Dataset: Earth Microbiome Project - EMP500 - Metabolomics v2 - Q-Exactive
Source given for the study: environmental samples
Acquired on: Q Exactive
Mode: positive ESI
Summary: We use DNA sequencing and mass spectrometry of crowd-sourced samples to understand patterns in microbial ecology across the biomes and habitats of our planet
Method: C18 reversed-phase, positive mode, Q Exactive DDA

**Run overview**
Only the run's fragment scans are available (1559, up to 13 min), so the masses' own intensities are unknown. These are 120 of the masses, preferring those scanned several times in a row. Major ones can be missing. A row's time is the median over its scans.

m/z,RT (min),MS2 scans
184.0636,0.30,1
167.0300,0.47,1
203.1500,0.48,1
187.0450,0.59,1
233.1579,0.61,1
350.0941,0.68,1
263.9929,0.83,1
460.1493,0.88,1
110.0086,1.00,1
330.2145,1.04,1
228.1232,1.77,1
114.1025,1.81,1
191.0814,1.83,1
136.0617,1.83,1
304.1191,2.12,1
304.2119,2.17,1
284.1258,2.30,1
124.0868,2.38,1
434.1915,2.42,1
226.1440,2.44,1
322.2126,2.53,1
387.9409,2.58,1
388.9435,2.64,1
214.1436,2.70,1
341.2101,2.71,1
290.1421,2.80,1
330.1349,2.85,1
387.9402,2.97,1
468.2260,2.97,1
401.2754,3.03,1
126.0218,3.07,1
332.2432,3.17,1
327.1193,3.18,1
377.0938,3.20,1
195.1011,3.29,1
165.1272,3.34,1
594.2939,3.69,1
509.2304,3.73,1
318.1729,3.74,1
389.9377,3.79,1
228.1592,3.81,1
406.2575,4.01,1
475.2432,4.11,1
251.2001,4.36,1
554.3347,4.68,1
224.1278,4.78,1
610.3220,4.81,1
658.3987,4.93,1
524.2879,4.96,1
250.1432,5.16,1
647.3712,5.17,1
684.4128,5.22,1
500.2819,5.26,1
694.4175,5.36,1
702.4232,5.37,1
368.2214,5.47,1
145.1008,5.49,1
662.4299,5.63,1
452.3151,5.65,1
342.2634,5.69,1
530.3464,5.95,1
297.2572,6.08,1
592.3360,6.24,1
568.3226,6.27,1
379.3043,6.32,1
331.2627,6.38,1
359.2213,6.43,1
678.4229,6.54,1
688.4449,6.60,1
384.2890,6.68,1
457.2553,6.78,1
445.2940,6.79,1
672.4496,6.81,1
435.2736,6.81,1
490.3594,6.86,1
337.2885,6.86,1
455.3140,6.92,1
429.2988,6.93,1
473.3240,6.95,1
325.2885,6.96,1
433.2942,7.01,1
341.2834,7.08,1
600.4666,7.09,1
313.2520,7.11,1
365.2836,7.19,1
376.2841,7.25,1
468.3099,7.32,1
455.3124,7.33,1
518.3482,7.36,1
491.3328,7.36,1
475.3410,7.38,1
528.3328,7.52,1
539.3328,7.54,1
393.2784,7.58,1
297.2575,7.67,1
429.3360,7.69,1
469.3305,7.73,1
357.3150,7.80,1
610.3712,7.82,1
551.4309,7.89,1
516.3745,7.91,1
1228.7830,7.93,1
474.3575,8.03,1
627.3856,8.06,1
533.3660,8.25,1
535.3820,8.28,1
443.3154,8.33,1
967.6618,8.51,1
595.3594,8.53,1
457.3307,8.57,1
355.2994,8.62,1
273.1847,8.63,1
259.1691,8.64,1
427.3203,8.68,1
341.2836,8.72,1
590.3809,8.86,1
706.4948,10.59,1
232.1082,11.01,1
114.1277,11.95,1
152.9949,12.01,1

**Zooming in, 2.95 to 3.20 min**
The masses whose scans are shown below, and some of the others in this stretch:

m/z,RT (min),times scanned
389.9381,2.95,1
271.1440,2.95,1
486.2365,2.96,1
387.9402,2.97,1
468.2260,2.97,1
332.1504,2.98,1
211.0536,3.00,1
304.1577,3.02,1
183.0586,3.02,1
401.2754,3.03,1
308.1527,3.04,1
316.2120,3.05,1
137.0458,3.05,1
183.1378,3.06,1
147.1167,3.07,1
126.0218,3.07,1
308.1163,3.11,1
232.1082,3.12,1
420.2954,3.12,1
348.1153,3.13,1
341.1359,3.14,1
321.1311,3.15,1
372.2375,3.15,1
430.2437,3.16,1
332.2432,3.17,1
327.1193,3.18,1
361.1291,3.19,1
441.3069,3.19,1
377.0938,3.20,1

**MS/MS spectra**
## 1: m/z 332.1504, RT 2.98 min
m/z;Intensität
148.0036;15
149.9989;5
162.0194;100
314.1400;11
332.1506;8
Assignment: Ion formula probably C13H27NNaO5S+. Confidence 0.76. Class: Fatty Acyls.
Annotated peaks:
- 162.0194: C3H9NNaO3S+
- 314.1400: C13H25NNaO4S+ loss of H2O
- 332.1506: C13H27NNaO5S+ (precursor)
Chance of each structure for C13H27NO5S [M+Na]+:
- 7% CN(CCS(=O)(=O)O)C(=O)CCCCCCCCCO (in silico)
- 4% CCCCCCCC(O)CC(=O)N(C)CCS(=O)(=O)O (in silico)
- 89% none of these

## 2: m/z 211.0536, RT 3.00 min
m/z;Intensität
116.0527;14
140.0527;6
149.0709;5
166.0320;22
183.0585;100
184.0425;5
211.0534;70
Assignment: Ion formula C9H11N2O2S+; adduct and structure open. Confidence 0.99.
Annotated peaks:
- 140.0527: C7H10NS+ loss of C2HNO2
- 149.0709: C8H9N2O+ loss of CH2OS
- 166.0320: C8H8NOS+ loss of CH3NO
- 183.0585: C8H11N2OS+ loss of CO
- 184.0425: C8H10NO2S+ loss of HCN
- 211.0534: C9H11N2O2S+ (precursor)

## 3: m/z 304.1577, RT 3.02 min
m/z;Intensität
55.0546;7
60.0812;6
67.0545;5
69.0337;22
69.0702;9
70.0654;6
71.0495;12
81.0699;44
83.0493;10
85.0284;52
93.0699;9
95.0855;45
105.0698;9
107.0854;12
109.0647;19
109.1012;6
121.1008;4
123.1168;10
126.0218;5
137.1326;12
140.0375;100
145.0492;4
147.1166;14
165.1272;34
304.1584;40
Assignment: Ion formula probably C14H26NO4S+. Confidence 0.79.
Annotated peaks:
- 55.0546: C4H7+
- 60.0812: C3H10N+
- 67.0545: C5H7+
- 69.0337: C4H5O+
- 69.0702: C5H9+
- 70.0654: C4H8N+
- 71.0495: C4H7O+
- 81.0699: C6H9+
- 83.0493: C5H7O+
- 85.0284: C4H5O2+
- 93.0699: C7H9+
- 95.0855: C7H11+
- 105.0698: C8H9+
- 107.0854: C8H11+
- 109.0647: C7H9O+
- 109.1012: C8H13+
- 126.0218: C2H8NO3S+
- 137.1326: C10H17+
- 140.0375: C3H10NO3S+
- 145.0492: C6H9O4+
- 147.1166: C11H15+
- 165.1272: C11H17O+
- 304.1584: C14H26NO4S+ (precursor)

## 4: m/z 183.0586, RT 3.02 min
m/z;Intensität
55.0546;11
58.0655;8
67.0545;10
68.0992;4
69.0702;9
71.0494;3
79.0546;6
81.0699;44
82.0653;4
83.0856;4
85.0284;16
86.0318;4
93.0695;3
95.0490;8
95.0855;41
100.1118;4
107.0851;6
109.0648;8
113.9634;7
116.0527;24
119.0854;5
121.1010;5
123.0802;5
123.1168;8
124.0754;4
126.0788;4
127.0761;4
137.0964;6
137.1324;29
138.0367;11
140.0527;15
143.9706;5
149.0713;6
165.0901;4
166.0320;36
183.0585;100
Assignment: Ion formula probably C8H11N2OS+. Confidence 0.86.
Annotated peaks:
- 55.0546: C4H7+
- 58.0655: C3H8N+
- 67.0545: C5H7+
- 69.0702: C5H9+
- 71.0494: C4H7O+
- 79.0546: C6H7+
- 81.0699: C6H9+
- 82.0653: C5H8N+
- 83.0856: C6H11+ loss of C2N2OS
- 93.0695: C7H9+ loss of CH2N2OS
- 95.0490: C6H7O+ loss of C2H4N2S
- 95.0855: C7H11+ loss of CN2OS
- 107.0851: C8H11+ loss of N2OS
- 109.0648: C7H9O+ loss of CH2N2S
- 116.0527: C5H10NS+ loss of C3HNO
- 123.0802: C8H11O+ loss of N2S
- 124.0754: C7H10NO+ loss of CHNS
- 138.0367: C7H8NS+ loss of CH3NO
- 140.0527: C7H10NS+ loss of HNCO
- 149.0713: C8H9N2O+ loss of H2S
- 166.0320: C8H8NOS+ loss of NH3
- 183.0585: C8H11N2OS+ (precursor)

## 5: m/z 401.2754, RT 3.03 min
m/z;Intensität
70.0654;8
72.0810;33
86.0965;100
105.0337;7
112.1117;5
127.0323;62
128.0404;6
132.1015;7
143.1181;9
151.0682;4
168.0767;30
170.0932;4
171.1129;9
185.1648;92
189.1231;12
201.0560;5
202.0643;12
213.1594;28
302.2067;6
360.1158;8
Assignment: Likely formula C19H36N4O5 ([M+H]+, ion C19H37N4O5+). Confidence 0.93. Class: Polypeptides.
Annotated peaks:
- 70.0654: C4H8N+
- 72.0810: C4H10N+
- 86.0965: C5H12N+
- 105.0337: C7H5O+
- 112.1117: C7H14N+
- 132.1015: C6H14NO2+
- 143.1181: C7H15N2O+
- 168.0767: C7H10N3O2+
- 171.1129: C8H15N2O2+
- 185.1648: C10H21N2O+
- 189.1231: C8H17N2O3+
- 202.0643: C15H8N+
- 213.1594: C11H21N2O2+
- 302.2067: C14H28N3O4+ loss of C5H9NO

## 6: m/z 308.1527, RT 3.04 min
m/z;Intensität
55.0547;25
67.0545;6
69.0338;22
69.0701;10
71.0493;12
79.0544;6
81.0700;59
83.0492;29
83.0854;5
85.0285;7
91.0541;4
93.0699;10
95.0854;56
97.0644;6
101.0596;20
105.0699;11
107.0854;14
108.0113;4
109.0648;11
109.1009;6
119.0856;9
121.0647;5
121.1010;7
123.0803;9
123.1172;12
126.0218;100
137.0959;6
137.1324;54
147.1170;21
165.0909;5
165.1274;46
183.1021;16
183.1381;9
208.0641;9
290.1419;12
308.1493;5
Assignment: A weak lead: FA 11:1;O amide of taurine, C13H25NO5S, [M+H]+. Confidence 0.53.
Annotated peaks:
- 55.0547: C4H7+
- 67.0545: C5H7+
- 69.0338: C4H5O+
- 69.0701: C5H9+
- 71.0493: C4H7O+
- 79.0544: C6H7+
- 81.0700: C6H9+
- 83.0492: C5H7O+
- 83.0854: C6H11+
- 85.0285: C4H5O2+
- 91.0541: C7H7+
- 93.0699: C7H9+
- 95.0854: C7H11+
- 97.0644: C6H9O+
- 101.0596: C5H9O2+
- 105.0699: C8H9+
- 107.0854: C8H11+
- 108.0113: C2H6NO2S+
- 109.0648: C7H9O+
- 109.1009: C8H13+
- 119.0856: C9H11+
- 121.0647: C8H9O+
- 123.0803: C8H11O+
- 126.0218: C2H8NO3S+
- 137.0959: C9H13O+
- 137.1324: C10H17+
- 147.1170: C11H15+
- 165.0909: C10H13O2+
- 165.1274: C11H17O+
- 183.1021: C10H15O3+
- 183.1381: C11H19O2+
- 208.0641: C7H14NO4S+
- 290.1419: C13H24NO4S+ loss of H2O
- 308.1493: C13H26NO5S+ (precursor)

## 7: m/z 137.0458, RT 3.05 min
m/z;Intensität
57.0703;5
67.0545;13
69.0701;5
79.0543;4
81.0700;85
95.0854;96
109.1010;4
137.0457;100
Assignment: Ion formula C5H5N4O+; adduct and structure open. Much of the strong signal is not assigned to this ion.

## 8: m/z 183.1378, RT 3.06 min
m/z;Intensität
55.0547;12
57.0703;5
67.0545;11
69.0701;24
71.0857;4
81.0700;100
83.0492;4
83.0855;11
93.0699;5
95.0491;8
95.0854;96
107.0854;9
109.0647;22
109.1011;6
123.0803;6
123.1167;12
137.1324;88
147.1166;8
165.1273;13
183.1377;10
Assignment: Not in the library, but it fragments like FA 9:2 offset by +28.0313 = +C2H4. That gives C11H18O2 ([M+H]+). Most simply C2H4 more (chain two carbons longer, or two methyls), position undetermined. The formula is firmer than the structure.
Annotated peaks:
- 55.0547: C4H7+
- 57.0703: C4H9+
- 67.0545: C5H7+
- 69.0701: C5H9+
- 81.0700: C6H9+
- 83.0855: C6H11+
- 93.0699: C7H9+ loss of C4H10O2
- 95.0491: C6H7O+ loss of C5H12O
- 95.0854: C7H11+ loss of C4H8O2
- 107.0854: C8H11+ loss of C3H8O2
- 109.0647: C7H9O+ loss of C4H10O
- 109.1011: C8H13+ loss of C3H6O2
- 123.0803: C8H11O+ loss of C3H8O
- 137.1324: C10H17+ loss of CH2O2
- 147.1166: C11H15+ loss of 2 H2O
- 165.1273: C11H17O+ loss of H2O
- 183.1377: C11H19O2+ (precursor)

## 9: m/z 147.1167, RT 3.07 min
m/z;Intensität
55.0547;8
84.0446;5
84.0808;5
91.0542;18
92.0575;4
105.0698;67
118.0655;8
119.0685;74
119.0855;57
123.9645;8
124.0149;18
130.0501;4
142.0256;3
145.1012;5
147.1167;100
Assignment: Elutes with scan 8, and together they fit one molecule, C11H18O2, as [M+H]+ there and [M+H-2H2O]+ here. So this ion is probably C11H15+.
Annotated peaks:
- 55.0547: C4H7+ loss of C7H8
- 91.0542: C7H7+ loss of C4H8
- 105.0698: C8H9+ loss of C3H6
- 119.0855: C9H11+ loss of C2H4
- 147.1167: C11H15+ (precursor)

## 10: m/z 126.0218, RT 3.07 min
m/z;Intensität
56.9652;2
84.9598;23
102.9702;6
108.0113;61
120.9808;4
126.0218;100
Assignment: [M+H]+ of C2H7NO3S: Taurine, NCCS(=O)(=O)O, or an isomer much like it. Confidence 0.93. Class: Organic sulfonic acids and derivatives.
Annotated peaks:
- 108.0113: C2H6NO2S+ loss of H2O
- 126.0218: C2H8NO3S+ (precursor)
Chance of each structure for C2H7NO3S [M+H]+:
- 48% Taurine, NCCS(=O)(=O)O
- 52% none of these

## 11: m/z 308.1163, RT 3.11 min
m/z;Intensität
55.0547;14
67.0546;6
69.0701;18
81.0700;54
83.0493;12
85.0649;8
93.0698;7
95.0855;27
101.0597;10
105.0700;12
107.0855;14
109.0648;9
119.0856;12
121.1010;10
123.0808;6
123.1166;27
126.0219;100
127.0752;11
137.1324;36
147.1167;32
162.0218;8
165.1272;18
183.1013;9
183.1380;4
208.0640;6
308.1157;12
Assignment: Ion formula probably C12H22NO6S+. This ion alone may not settle the call. Confidence 0.76.
Annotated peaks:
- 55.0547: C4H7+
- 67.0546: C5H7+
- 69.0701: C5H9+
- 81.0700: C6H9+
- 83.0493: C5H7O+
- 85.0649: C5H9O+
- 93.0698: C7H9+
- 95.0855: C7H11+
- 101.0597: C5H9O2+
- 105.0700: C8H9+
- 107.0855: C8H11+
- 109.0648: C7H9O+
- 119.0856: C9H11+
- 123.0808: C8H11O+
- 127.0752: C7H11O2+
- 137.1324: C10H17+
- 147.1167: C11H15+
- 162.0218: C5H8NO3S+
- 165.1272: C11H17O+
- 183.1013: C10H15O3+
- 183.1380: C11H19O2+
- 208.0640: C7H14NO4S+
- 308.1157: C12H22NO6S+ (precursor)

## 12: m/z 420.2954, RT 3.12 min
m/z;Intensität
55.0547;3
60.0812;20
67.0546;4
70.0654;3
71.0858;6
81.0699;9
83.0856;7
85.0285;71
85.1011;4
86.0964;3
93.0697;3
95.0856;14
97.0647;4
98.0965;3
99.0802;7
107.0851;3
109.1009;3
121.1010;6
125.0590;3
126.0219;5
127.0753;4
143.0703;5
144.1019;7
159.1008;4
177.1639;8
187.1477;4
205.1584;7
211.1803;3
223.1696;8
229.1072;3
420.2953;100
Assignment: Candidate ion formulas, none certain: C21H42NO7+ 0.82. If C21H42NO7+: fragment formulas: 229.1072 C11H17O5+, 223.1696 C14H23O2+, 205.1584 C14H21O+, 187.1477 C14H19+, 177.1639 C13H21+, 159.1008 C8H15O3+, 143.0703 C7H11O3+, 127.0753 C7H11O2+, 125.0590 C7H9O2+, 109.1009 C8H13+, 107.0851 C8H11+, 99.0802 C6H11O+, 97.0647 C6H9O+, 95.0856 C7H11+, 93.0697 C7H9+, 85.1011 C6H13+, 85.0285 C4H5O2+, 83.0856 C6H11+, 81.0699 C6H9+, 71.0858 C5H11+, 67.0546 C5H7+, 55.0547 C4H7+.

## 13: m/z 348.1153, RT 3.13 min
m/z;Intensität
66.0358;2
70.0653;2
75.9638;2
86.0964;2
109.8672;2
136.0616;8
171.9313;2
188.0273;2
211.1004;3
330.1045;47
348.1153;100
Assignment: Ion formula probably C17H16F2N3O3+. A better scan would help confirm this. Confidence 0.69.
Annotated peaks:
- 66.0358: CH5FNO+
- 70.0653: C4H8N+
- 86.0964: C5H12N+
- 330.1045: C17H14F2N3O2+ loss of H2O
- 348.1153: C17H16F2N3O3+ (precursor)

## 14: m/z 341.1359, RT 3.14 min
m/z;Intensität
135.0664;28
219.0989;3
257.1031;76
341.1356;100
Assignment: Likely formula C16H16N6O3 ([M+H]+, ion C16H17N6O3+). Confidence 0.74.
Annotated peaks:
- 135.0664: C6H7N4+
- 219.0989: C9H11N6O+
- 257.1031: C13H13N4O2+ loss of C3H4N2O
- 341.1356: C16H17N6O3+ (precursor)
Chance of each structure for C16H16N6O3 [M+H]+:
- 25% clathridimine, CN1C(=N)NC(=Nc2nc(Cc3ccc4c(c3)OCO4)cn2C)C1=O
- 5% Cc1noc(CNc2ncc(Cc3ccc4c(c3)OCO4)c(N)n2)n1 (in silico)
- 70% none of these

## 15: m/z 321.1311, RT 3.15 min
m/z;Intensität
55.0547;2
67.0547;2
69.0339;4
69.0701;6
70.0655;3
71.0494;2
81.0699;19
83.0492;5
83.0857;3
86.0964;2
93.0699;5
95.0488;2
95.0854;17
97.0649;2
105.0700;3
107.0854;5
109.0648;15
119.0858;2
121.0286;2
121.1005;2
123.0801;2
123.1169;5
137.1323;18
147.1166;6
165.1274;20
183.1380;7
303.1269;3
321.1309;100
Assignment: Low-mass fragments fit 165.1274 C11H17O+, 147.1166 C11H15+, 137.1323 C10H17+, 123.0801 C8H11O+, 119.0858 C9H11+, 109.0648 C7H9O+, 107.0854 C8H11+, 105.0700 C8H9+, 97.0649 C6H9O+, 95.0854 C7H11+, 95.0488 C6H7O+, 93.0699 C7H9+, 86.0964 C5H12N+, 83.0857 C6H11+, 83.0492 C5H7O+, 81.0699 C6H9+, 71.0494 C4H7O+, 70.0655 C4H8N+, 69.0701 C5H9+, 69.0339 C4H5O+, 67.0547 C5H7+, 55.0547 C4H7+.

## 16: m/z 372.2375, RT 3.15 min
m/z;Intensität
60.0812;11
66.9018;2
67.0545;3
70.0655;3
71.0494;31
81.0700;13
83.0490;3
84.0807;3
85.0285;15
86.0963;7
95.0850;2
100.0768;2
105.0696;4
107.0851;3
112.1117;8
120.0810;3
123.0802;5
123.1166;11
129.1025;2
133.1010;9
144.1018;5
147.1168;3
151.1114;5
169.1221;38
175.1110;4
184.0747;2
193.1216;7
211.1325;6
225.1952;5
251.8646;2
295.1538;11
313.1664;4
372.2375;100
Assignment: Likely formula C19H33NO6 ([M+H]+, ion C19H34NO6+). Confidence 0.73. Class: Fatty Acyls.
Annotated peaks:
- 60.0812: C3H10N+
- 67.0545: C5H7+
- 70.0655: C4H8N+
- 71.0494: C4H7O+
- 81.0700: C6H9+
- 83.0490: C5H7O+
- 84.0807: C5H10N+
- 85.0285: C4H5O2+
- 86.0963: C5H12N+
- 95.0850: C7H11+
- 105.0696: C8H9+
- 107.0851: C8H11+
- 112.1117: C7H14N+
- 120.0810: C8H10N+
- 123.0802: C8H11O+
- 144.1018: C7H14NO2+
- 147.1168: C11H15+
- 151.1114: C10H15O+
- 169.1221: C10H17O2+
- 175.1110: C12H15O+
- 184.0747: C12H10NO+
- 193.1216: C12H17O2+
- 211.1325: C12H19O3+
- 295.1538: C16H23O5+
- 372.2375: C19H34NO6+ (precursor)

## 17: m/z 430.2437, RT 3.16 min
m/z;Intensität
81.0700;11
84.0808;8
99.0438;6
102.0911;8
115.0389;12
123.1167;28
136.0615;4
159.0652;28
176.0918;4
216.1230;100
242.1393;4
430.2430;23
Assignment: [M+H]+ of C21H35NO8, probably COC(=O)CCC(=O)OCCN1C(C)(C)CC(OC(=O)CCC(=O)OC)CC1(C)C. Confidence 0.78. Class: Carboxylic acids and derivatives.
Annotated peaks:
- 81.0700: C6H9+
- 84.0808: C5H10N+ tetrahydropyridinium (piperidine type)
- 99.0438: C5H7O2+
- 102.0911: C5H12NO+
- 115.0389: C5H7O3+ (*C(=O)CCC(=O)OC)
- 159.0652: C7H11O4+ (*CCOC(=O)CCC(=O)OC)
- 176.0918: C7H14NO4+
- 216.1230: C10H18NO4+
- 242.1393: C12H20NO4+
- 430.2430: C21H36NO8+ (precursor)
Chance of each structure for C21H35NO8 [M+H]+:
- 78% COC(=O)CCC(=O)OCCN1C(C)(C)CC(OC(=O)CCC(=O)OC)CC1(C)C
- 22% none of these

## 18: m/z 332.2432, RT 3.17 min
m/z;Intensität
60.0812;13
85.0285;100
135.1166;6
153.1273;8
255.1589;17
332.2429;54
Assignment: acylcarnitine; CAR 10:0;O; C17H33NO5; [M+H]+.
Annotated peaks:
- 60.0812: C3H10N+
- 85.0285: C4H5O2+
- 153.1273: C10H17O+
- 255.1589: C14H23O4+
- 332.2429: C17H34NO5+ (precursor)

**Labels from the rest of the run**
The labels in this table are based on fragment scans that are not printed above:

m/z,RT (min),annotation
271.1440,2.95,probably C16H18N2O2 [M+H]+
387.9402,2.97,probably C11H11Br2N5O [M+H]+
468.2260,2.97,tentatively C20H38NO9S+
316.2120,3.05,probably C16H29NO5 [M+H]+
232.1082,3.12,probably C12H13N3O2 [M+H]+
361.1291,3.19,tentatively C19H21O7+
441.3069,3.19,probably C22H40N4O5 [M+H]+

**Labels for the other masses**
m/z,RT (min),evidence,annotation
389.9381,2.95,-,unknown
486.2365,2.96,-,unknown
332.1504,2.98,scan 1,tentatively C13H27NNaO5S+
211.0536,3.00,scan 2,C9H11N2O2S+
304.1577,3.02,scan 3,tentatively C14H26NO4S+
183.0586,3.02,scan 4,tentatively C8H11N2OS+
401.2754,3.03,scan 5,probably C19H36N4O5 [M+H]+
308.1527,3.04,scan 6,"tentatively FA 11:1;O amide of taurine, C13H25NO5S [M+H]+"
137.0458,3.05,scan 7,probably C5H5N4O+ (the spectrum may be mixed)
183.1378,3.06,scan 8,probably C11H18O2 [M+H]+
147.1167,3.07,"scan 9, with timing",probably [M+H-2H2O]+ of the molecule that gives 183.1378 (C11H18O2)
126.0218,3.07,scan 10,"Taurine or an isomer, C2H7NO3S [M+H]+"
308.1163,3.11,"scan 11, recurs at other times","tentatively C12H22NO6S+ (perhaps background, or a peak's tail)"
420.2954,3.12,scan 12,unknown
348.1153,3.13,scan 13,tentatively C17H16F2N3O3+
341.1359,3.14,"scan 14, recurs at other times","probably C16H16N6O3 [M+H]+ (perhaps background, or a peak's tail)"
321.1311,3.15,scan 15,unknown
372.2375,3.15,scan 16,probably C19H33NO6 [M+H]+
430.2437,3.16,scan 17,"likely COC(=O)CCC(=O)OCCN1C(C)(C)CC(OC(=O)CCC(=O)OC)CC1(C)C, C21H35NO8 [M+H]+, usually a lab contaminant"
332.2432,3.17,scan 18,"CAR 10:0;O, C17H33NO5 [M+H]+"
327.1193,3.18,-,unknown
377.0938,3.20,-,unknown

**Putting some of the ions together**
- At 3.06 min, 2 masses probably come from one molecule, C11H18O2: 183.1378 [M+H]+ and 147.1167 [M+H-2H2O]+.